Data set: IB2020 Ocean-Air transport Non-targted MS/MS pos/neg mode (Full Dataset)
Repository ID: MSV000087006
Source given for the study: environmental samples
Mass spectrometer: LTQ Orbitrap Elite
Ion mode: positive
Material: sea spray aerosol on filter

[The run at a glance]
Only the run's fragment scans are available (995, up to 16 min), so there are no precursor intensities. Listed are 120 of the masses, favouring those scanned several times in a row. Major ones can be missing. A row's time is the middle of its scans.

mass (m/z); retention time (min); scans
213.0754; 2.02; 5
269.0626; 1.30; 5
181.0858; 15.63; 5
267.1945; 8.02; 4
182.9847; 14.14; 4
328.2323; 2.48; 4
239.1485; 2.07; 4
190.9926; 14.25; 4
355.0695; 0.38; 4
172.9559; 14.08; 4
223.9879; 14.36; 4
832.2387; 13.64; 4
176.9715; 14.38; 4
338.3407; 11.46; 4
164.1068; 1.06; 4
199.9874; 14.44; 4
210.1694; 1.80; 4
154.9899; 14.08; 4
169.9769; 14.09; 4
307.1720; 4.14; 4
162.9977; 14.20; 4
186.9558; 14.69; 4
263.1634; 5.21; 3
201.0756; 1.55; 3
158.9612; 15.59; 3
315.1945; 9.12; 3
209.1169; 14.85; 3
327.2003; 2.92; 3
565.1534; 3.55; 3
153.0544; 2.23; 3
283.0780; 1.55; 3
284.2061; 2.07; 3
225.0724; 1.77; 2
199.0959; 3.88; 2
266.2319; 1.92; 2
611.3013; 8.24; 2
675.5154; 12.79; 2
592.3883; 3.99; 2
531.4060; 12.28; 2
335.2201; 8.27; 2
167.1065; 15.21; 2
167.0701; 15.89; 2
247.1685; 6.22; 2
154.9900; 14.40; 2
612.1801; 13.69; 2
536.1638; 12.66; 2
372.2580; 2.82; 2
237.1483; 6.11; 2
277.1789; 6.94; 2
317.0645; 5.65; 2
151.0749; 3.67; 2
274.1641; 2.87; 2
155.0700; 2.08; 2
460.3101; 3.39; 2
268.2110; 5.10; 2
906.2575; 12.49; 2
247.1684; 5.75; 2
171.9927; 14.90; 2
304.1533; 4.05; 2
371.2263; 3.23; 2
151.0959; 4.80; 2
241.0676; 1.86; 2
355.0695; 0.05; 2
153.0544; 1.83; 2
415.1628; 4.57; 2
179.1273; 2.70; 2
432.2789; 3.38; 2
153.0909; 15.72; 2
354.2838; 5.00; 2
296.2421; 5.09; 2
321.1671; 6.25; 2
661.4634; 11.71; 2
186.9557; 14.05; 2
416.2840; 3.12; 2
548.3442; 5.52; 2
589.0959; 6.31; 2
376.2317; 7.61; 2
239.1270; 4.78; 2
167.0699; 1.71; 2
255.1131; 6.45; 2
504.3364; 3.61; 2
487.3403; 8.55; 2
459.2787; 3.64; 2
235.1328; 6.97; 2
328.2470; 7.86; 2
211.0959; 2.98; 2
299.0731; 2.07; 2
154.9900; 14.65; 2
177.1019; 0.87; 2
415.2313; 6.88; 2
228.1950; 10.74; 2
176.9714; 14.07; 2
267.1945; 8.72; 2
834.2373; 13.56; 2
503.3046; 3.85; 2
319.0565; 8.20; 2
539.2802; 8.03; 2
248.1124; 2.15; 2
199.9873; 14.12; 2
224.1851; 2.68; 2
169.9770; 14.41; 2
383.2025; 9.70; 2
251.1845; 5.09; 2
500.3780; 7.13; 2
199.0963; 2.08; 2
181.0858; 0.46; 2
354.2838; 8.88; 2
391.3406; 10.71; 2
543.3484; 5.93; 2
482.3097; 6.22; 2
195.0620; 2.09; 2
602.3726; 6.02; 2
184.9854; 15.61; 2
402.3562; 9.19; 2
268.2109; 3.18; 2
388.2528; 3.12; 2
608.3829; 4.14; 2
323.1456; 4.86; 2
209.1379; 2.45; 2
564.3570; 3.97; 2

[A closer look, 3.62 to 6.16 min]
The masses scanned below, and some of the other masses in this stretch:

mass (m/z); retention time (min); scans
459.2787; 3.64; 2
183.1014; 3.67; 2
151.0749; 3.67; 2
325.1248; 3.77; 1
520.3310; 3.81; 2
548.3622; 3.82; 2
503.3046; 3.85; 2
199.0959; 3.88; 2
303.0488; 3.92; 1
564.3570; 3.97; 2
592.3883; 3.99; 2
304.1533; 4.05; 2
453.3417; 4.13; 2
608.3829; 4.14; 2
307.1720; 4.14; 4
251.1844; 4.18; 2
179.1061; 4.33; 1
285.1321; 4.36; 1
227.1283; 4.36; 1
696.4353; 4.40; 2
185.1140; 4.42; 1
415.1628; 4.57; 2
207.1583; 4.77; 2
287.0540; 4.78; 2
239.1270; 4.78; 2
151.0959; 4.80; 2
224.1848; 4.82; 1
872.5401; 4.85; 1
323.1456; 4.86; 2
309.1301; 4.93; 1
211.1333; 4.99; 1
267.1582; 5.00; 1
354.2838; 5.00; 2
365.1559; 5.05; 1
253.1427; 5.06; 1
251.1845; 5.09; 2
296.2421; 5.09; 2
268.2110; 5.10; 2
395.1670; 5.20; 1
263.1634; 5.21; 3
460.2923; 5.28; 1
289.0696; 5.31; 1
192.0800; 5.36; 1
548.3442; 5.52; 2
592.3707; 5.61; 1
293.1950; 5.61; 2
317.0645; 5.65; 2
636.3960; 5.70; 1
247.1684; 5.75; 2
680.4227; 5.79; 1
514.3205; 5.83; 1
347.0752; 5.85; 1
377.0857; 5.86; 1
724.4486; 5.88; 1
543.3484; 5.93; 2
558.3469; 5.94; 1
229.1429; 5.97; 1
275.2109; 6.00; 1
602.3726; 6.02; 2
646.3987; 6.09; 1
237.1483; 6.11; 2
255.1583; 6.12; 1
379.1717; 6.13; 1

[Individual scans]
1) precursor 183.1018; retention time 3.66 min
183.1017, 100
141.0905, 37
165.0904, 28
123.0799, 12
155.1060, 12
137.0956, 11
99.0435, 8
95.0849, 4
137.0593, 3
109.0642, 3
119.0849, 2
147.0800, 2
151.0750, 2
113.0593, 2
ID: Neutral losses: H2O to 165.0904, CO to 155.1060, C2H2O to 141.0905, C2H4O2 to 123.0799. By mass alone: 165.0904 C10H13O2+, 155.1060 C9H15O2+, 141.0905 C8H13O2+, 137.0956 C9H13O+, 137.0593 C8H9O2+, 123.0799 C8H11O+, 119.0849 C9H11+, 109.0642 C7H9O+, 99.0435 C5H7O2+, 95.0849 C7H11+. No formula scored well. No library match.

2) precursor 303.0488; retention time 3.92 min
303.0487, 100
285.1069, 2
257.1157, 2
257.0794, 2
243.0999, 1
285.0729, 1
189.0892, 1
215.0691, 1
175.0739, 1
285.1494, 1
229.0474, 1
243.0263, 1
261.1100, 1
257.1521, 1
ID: Ion formula probably C15H11O7+.

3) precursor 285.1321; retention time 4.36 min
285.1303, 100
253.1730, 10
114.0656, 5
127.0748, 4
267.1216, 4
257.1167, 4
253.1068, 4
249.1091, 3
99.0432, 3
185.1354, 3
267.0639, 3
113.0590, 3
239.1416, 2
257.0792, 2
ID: Neutral losses: H2O to 267.1216, CH4O to 253.1068. By mass alone: 127.0748 C7H11O2+, 114.0656 C4H8N3O+, 113.0590 C6H9O2+, 99.0432 C5H7O2+. No formula scored well. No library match.

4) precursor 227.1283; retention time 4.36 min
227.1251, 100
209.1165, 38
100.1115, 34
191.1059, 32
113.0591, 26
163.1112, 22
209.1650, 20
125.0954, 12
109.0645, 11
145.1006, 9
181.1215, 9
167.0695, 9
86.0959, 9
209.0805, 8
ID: Neutral losses: CH2O2 + H2O to 163.1112. By mass alone: 167.0695 C9H11O3+, 163.1112 C11H15O+, 125.0954 C8H13O+, 113.0591 C6H9O2+, 109.0645 C7H9O+, 86.0959 C5H12N+. No formula scored well. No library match.

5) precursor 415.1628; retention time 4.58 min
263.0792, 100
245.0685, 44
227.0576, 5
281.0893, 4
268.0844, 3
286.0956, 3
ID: Reads as metal adduct ion. Estimated probability 0.54.

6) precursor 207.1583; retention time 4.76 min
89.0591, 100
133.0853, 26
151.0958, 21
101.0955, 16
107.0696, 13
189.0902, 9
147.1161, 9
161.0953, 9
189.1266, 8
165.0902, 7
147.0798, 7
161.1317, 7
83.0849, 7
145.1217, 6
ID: Tentatively Triethylene glycol monobutyl ether, CCCCOCCOCCOCCO (C10H22O4, [M+H]+). Estimated probability 0.64. Class: Organooxygen compounds.
Fragment ions:
83.0849 C6H11+
89.0591 C4H9O2+ (C6H14O2 lost)
101.0955 C6H13O+ (C4H10O3 lost)
107.0696 C4H11O3+ (C6H12O lost)
133.0853 C6H13O3+ (C4H10O lost)
145.1217 C8H17O2+ (C2H6O2 lost)
151.0958 C6H15O4+ (C4H8 lost)
Candidates for C10H22O4 [M+H]+, with the chance of each:
Triethylene glycol monobutyl ether, CCCCOCCOCCOCCO 64%
something else 36%

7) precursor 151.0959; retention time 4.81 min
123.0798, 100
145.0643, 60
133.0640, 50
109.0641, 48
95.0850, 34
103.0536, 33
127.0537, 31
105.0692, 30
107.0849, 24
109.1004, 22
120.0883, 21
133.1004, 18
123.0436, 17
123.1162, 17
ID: The ion is C6H15O4+. This scan alone may not settle the call.

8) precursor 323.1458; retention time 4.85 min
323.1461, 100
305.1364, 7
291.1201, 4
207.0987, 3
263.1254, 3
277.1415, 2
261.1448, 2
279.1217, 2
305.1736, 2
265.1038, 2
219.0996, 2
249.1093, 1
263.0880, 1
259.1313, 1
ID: Ion C15H24NaO6+, likely [M+Na]+ of C15H24O6; structure open. This scan alone may not settle the call. Estimated probability 0.86.
Fragment ions:
207.0987 C10H16NaO3+ (C5H8O3 lost)
249.1093 C12H18NaO4+ (C3H6O2 lost)
261.1448 C14H22NaO3+ (CH2O3 lost)
263.0880 C12H16NaO5+ (C3H8O lost)
265.1038 C12H18NaO5+ (C3H6O lost)
291.1201 C14H20NaO5+ (CH4O lost)
323.1461 C15H24NaO6+ precursor

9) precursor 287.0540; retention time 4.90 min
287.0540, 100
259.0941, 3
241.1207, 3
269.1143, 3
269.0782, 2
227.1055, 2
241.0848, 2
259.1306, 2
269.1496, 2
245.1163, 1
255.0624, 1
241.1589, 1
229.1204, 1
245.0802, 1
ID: Ion formula probably C15H11O6+.

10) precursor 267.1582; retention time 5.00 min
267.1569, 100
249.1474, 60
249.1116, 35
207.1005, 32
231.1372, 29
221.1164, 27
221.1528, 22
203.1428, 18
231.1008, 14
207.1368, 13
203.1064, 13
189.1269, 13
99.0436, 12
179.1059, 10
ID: Ion C15H23O4+, likely [M+H]+ of C15H22O4; structure open. Estimated probability 0.79.
Fragment ions:
99.0436 C5H7O2+ (C10H16O2 lost)
179.1059 C11H15O2+ (C4H8O2 lost)
189.1269 C13H17O+ (C2H6O3 lost)
203.1064 C13H15O2+
203.1428 C14H19O+ (CH2O2 + H2O lost)
207.1005 C12H15O3+ (C3H8O lost)
207.1368 C13H19O2+ (C2H4O2 lost)
221.1164 C13H17O3+ (C2H6O lost)
221.1528 C14H21O2+ (CH2O2 lost)
231.1372 C15H19O2+ (2 H2O lost)
249.1474 C15H21O3+ (H2O lost)
267.1569 C15H23O4+ precursor
Candidates for C15H22O4 [M+H]+, with the chance of each:
CC1=COC2OC3(C)CCC4C(C)CCC1C24OO3 21%
Deoxyartemisinin, CC1CCC2C(C)C(=O)OC3OC4(C)CCC1C32O4 3%
something else 76%

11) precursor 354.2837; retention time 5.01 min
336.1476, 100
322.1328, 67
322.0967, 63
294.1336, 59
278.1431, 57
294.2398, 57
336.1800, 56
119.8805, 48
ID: The ion is C17H40NO6+. This scan alone may not settle the call.

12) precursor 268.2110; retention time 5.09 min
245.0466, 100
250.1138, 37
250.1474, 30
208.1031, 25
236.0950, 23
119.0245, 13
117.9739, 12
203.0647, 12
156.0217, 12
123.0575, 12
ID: Ion formula probably C12H30NO5+. Another ion of the same compound would help confirm this.

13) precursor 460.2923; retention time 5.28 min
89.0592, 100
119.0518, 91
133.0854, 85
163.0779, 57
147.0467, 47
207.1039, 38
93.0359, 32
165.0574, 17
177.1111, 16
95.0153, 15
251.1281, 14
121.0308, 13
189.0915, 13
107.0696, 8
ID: By mass alone: 133.0854 C6H13O3+, 107.0696 C4H11O3+, 89.0592 C4H9O2+. No formula scored well. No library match.

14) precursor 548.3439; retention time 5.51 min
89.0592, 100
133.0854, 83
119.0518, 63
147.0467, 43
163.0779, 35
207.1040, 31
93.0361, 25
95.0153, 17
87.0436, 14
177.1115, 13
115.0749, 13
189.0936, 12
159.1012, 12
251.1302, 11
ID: By mass alone: 159.1012 C8H15O3+, 133.0854 C6H13O3+, 115.0749 C6H11O2+, 89.0592 C4H9O2+, 87.0436 C4H7O2+. No formula scored well. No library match.

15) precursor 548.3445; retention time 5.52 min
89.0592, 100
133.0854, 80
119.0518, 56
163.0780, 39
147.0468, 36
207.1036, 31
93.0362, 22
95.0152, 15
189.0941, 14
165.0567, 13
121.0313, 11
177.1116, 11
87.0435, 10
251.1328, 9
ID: By mass alone: 133.0854 C6H13O3+, 89.0592 C4H9O2+, 87.0435 C4H7O2+. No formula scored well. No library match.

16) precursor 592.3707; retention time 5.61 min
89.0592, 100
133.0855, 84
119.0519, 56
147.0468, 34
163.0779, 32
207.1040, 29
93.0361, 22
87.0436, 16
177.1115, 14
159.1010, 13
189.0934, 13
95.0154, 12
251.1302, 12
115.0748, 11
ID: By mass alone: 159.1010 C8H15O3+, 133.0855 C6H13O3+, 115.0748 C6H11O2+, 89.0592 C4H9O2+, 87.0436 C4H7O2+. No formula scored well. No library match.

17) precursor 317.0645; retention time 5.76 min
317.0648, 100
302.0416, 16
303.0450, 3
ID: The ion is C16H13O7+. Estimated probability 1.00. Class: Flavonoids.
Fragment ions:
302.0416 C15H10O7+•
317.0648 C16H13O7+ precursor

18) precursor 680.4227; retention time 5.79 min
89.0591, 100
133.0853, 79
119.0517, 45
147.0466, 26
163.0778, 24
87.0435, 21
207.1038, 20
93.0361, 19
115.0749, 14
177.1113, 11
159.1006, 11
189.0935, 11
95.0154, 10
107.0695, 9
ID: By mass alone: 159.1006 C8H15O3+, 133.0853 C6H13O3+, 115.0749 C6H11O2+, 107.0695 C4H11O3+, 89.0591 C4H9O2+, 87.0435 C4H7O2+. No formula scored well. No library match.

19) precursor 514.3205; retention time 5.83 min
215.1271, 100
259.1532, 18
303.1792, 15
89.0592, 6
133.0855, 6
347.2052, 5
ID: Ion C23H48NO11+, likely [M+NH4]+ of C23H44O11; structure open. Estimated probability 0.88.
Fragment ions:
89.0592 C4H9O2+
133.0855 C6H13O3+
215.1271 C11H19O4+
259.1532 C13H23O5+
Candidates for C23H44O11 [M+NH4]+, with the chance of each:
O=C(O)CCCCCCCC(=O)OCCOCCOCCOCCOCCOCCOCCO (in silico) 15%
O=C(CCCCCCCC(=O)OCCOCCOCCOCCO)OCCOCCOCCO (in silico) 7%
something else 78%

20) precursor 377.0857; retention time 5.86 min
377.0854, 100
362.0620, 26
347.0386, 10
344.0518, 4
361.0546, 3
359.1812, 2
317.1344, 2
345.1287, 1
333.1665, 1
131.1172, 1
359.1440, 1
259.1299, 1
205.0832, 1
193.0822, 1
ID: Ion C18H17O9+, likely [M+H]+ of C18H16O9; structure open. Estimated probability 0.76. Class: Flavonoids.
Fragment ions:
344.0518 C17H12O8+•
347.0386 C16H11O9+ (C2H6 lost)
361.0546 C17H13O9+ (CH4 lost)
362.0620 C17H14O9+•
377.0854 C18H17O9+ precursor
Candidates for C18H16O9 [M+H]+, with the chance of each:
5,7,3',4'-Tetrahydroxy-6,8,5'-trimethoxyflavone, COc1cc(-c2cc(=O)c3c(O)c(OC)c(O)c(OC)c3o2)cc(O)c1O 5%
COc1c(O)c(OC)c2oc(-c3ccc(O)c(O)c3)c(OC)c(=O)c2c1O 4%
3,5,3',4'-Tetrahydroxy-6,7,8-trimethoxyflavone, COc1c(OC)c(O)c2c(=O)c(O)c(-c3ccc(O)c(O)c3)oc2c1OC 3%
something else 88%

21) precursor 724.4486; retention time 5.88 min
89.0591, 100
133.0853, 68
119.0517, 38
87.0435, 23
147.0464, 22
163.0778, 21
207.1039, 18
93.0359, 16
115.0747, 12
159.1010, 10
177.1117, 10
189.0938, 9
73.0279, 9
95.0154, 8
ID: By mass alone: 159.1010 C8H15O3+, 133.0853 C6H13O3+, 115.0747 C6H11O2+, 89.0591 C4H9O2+, 87.0435 C4H7O2+, 73.0279 C3H5O2+. No formula scored well. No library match.

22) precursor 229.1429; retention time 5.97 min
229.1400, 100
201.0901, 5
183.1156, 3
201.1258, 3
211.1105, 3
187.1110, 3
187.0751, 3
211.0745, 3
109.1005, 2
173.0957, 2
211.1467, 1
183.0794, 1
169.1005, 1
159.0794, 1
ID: By mass alone: 109.1005 C8H13+. No formula scored well. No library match.

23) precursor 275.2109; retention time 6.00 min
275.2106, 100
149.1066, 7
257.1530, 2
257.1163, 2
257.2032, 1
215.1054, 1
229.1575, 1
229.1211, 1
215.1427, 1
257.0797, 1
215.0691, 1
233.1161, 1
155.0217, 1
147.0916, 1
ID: Ion C17H27N2O+, likely [M+H]+ of C17H26N2O; structure open. Estimated probability 0.76.
Fragment ions:
147.0916 C9H11N2+ (C8H16O lost)
149.1066 C9H13N2+ (C8H14O lost)
215.1427 C15H19O+ (C2H8N2 lost)
229.1575 C16H21O+ (CH6N2 lost)
275.2106 C17H27N2O+ precursor
Candidates for C17H26N2O [M+H]+, with the chance of each:
N-Octanoylnornicotine, CCCCCCCC(=O)N1CCCC1c1cccnc1 11%
6-methyl-1-[(2S)-2-pyridin-3-ylpyrrolidin-1-yl]heptan-1-one, CC(C)CCCCC(=O)N1CCCC1c1cccnc1 5%
something else 84%

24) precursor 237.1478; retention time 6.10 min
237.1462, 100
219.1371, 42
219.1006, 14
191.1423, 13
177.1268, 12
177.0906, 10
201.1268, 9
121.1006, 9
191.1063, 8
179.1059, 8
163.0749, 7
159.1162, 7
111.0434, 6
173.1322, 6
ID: Ion C14H21O3+, likely [M+H]+ of C14H20O3; structure open. Estimated probability 0.89.
Fragment ions:
111.0434 C6H7O2+ (C8H14O lost)
121.1006 C9H13+ (C5H8O3 lost)
159.1162 C12H15+ (C2H6O3 lost)
163.0749 C10H11O2+ (C4H10O lost)
173.1322 C13H17+ (CH2O2 + H2O lost)
177.0906 C11H13O2+ (C3H8O lost)
177.1268 C12H17O+ (C2H4O2 lost)
179.1059 C11H15O2+ (C3H6O lost)
191.1063 C12H15O2+ (C2H6O lost)
191.1423 C13H19O+ (CH2O2 lost)
201.1268 C14H17O+ (2 H2O lost)
219.1371 C14H19O2+ (H2O lost)
237.1462 C14H21O3+ precursor

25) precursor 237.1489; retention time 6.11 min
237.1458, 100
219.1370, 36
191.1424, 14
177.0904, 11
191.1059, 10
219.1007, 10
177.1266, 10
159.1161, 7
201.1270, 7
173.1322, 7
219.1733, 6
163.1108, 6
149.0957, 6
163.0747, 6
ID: Neutral losses: 2 H2O to 201.1270, CH2O2 to 191.1424, C2H6O to 191.1059, CH2O2 + H2O to 173.1322. By mass alone: 173.1322 C13H17+, 163.1108 C11H15O+, 159.1161 C12H15+, 149.0957 C10H13O+. No formula scored well. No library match.

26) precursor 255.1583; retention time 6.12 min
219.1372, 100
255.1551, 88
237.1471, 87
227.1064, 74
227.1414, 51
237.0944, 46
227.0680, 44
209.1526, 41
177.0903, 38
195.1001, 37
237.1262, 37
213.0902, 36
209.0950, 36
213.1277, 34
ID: Ion C14H23O4+, likely [M+H]+ of C14H22O4; structure open. Estimated probability 0.79.
Fragment ions:
177.0903 C11H13O2+
195.1001 C11H15O3+ (C3H8O lost)
209.1526 C13H21O2+ (CH2O2 lost)
219.1372 C14H19O2+ (2 H2O lost)
237.1471 C14H21O3+ (H2O lost)
255.1551 C14H23O4+ precursor

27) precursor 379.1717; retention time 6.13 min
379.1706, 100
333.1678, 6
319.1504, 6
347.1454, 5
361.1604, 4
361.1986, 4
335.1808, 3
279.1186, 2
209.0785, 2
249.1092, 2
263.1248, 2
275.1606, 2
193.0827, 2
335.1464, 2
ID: Ion formula probably C18H28NaO7+. Estimated probability 0.59.
Fragment ions:
193.0827 C9H14NaO3+ (C9H14O4 lost)
209.0785 C9H14NaO4+ (C9H14O3 lost)
249.1092 C12H18NaO4+ (C6H10O3 lost)
263.1248 C13H20NaO4+ (C5H8O3 lost)
275.1606 C15H24NaO3+ (C3H4O4 lost)
279.1186 C13H20NaO5+ (C5H8O2 lost)
319.1504 C16H24NaO5+ (C2H4O2 lost)
335.1808 C17H28NaO5+ (CO2 lost)
347.1454 C17H24NaO6+ (CH4O lost)
361.1604 C18H26NaO6+ (H2O lost)
379.1706 C18H28NaO7+ precursor

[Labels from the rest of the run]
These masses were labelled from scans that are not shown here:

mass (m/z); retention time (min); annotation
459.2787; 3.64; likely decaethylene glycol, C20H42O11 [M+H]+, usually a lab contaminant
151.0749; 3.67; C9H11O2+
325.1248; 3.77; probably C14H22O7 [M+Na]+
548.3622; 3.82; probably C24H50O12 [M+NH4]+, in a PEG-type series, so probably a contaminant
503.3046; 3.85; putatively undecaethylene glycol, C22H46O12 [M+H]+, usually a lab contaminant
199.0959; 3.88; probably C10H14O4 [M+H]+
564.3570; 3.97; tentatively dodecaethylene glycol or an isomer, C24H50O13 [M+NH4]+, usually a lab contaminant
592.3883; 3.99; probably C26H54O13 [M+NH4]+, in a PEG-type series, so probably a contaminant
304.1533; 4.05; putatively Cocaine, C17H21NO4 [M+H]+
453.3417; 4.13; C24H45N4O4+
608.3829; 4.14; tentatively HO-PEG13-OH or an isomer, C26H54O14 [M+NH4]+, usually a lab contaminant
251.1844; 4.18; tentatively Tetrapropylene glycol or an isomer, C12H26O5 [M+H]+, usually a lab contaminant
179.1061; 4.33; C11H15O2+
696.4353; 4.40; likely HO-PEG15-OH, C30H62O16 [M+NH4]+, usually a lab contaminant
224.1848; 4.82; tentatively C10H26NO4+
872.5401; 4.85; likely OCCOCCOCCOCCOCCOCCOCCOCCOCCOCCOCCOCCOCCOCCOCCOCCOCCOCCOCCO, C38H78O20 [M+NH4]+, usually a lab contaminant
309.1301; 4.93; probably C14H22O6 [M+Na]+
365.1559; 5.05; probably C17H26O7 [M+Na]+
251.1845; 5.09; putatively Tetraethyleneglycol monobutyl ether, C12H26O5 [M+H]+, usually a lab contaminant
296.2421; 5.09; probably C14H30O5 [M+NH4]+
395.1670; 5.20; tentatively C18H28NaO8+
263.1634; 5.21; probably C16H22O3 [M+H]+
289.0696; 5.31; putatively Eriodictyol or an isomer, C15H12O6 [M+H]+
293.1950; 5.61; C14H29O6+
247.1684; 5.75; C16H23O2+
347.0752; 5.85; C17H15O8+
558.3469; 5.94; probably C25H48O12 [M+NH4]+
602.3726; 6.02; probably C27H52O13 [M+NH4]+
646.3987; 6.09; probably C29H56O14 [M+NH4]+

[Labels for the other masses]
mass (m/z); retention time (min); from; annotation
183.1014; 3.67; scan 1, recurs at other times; unknown (perhaps background, or a peak's tail)
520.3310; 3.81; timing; probably [M+NH4]+ of the molecule that gives 503.3046 (putatively undecaethylene glycol), usually a lab contaminant
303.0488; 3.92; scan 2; tentatively C15H11O7+
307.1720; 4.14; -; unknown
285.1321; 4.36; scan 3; unknown
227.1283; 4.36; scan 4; unknown
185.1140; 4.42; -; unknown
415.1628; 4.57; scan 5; probably a metal adduct ion
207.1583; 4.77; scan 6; tentatively Triethylene glycol monobutyl ether, C10H22O4 [M+H]+, usually a lab contaminant
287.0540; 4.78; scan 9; tentatively C15H11O6+
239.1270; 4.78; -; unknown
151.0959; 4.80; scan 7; probably C6H15O4+
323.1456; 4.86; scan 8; probably C15H24O6 [M+Na]+
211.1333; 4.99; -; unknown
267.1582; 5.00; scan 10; probably C15H22O4 [M+H]+
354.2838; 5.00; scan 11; probably C17H40NO6+
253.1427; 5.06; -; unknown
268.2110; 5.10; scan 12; tentatively C12H30NO5+
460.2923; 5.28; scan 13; unknown
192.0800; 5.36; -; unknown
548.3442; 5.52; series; likely a PEG-type polymer or detergent, in a series with steps of C2H4O
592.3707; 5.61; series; likely a PEG-type polymer or detergent, in a series with steps of C2H4O
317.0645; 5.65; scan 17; C16H13O7+
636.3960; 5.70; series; likely a PEG-type polymer or detergent, in a series with steps of C2H4O
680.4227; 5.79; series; likely a PEG-type polymer or detergent, in a series with steps of C2H4O
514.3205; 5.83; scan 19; probably C23H44O11 [M+NH4]+
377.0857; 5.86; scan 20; probably C18H16O9 [M+H]+
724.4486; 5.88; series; likely a PEG-type polymer or detergent, in a series with steps of C2H4O
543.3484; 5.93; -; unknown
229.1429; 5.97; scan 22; unknown
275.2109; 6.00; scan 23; probably C17H26N2O [M+H]+
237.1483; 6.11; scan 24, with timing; probably [M+H-H2O]+ of the molecule that gives 255.1583 (C14H22O4)
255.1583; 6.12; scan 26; probably C14H22O4 [M+H]+
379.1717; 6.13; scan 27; tentatively C18H28NaO7+

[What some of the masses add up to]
- At 3.85 min, 2 masses probably come from one molecule, putatively undecaethylene glycol (C22H46O12), usually a lab contaminant: 503.3046 [M+H]+ and 520.3310 [M+NH4]+.
- At 6.12 min, 2 masses probably come from one molecule, C14H22O4: 255.1583 [M+H]+ and 237.1483 [M+H-H2O]+.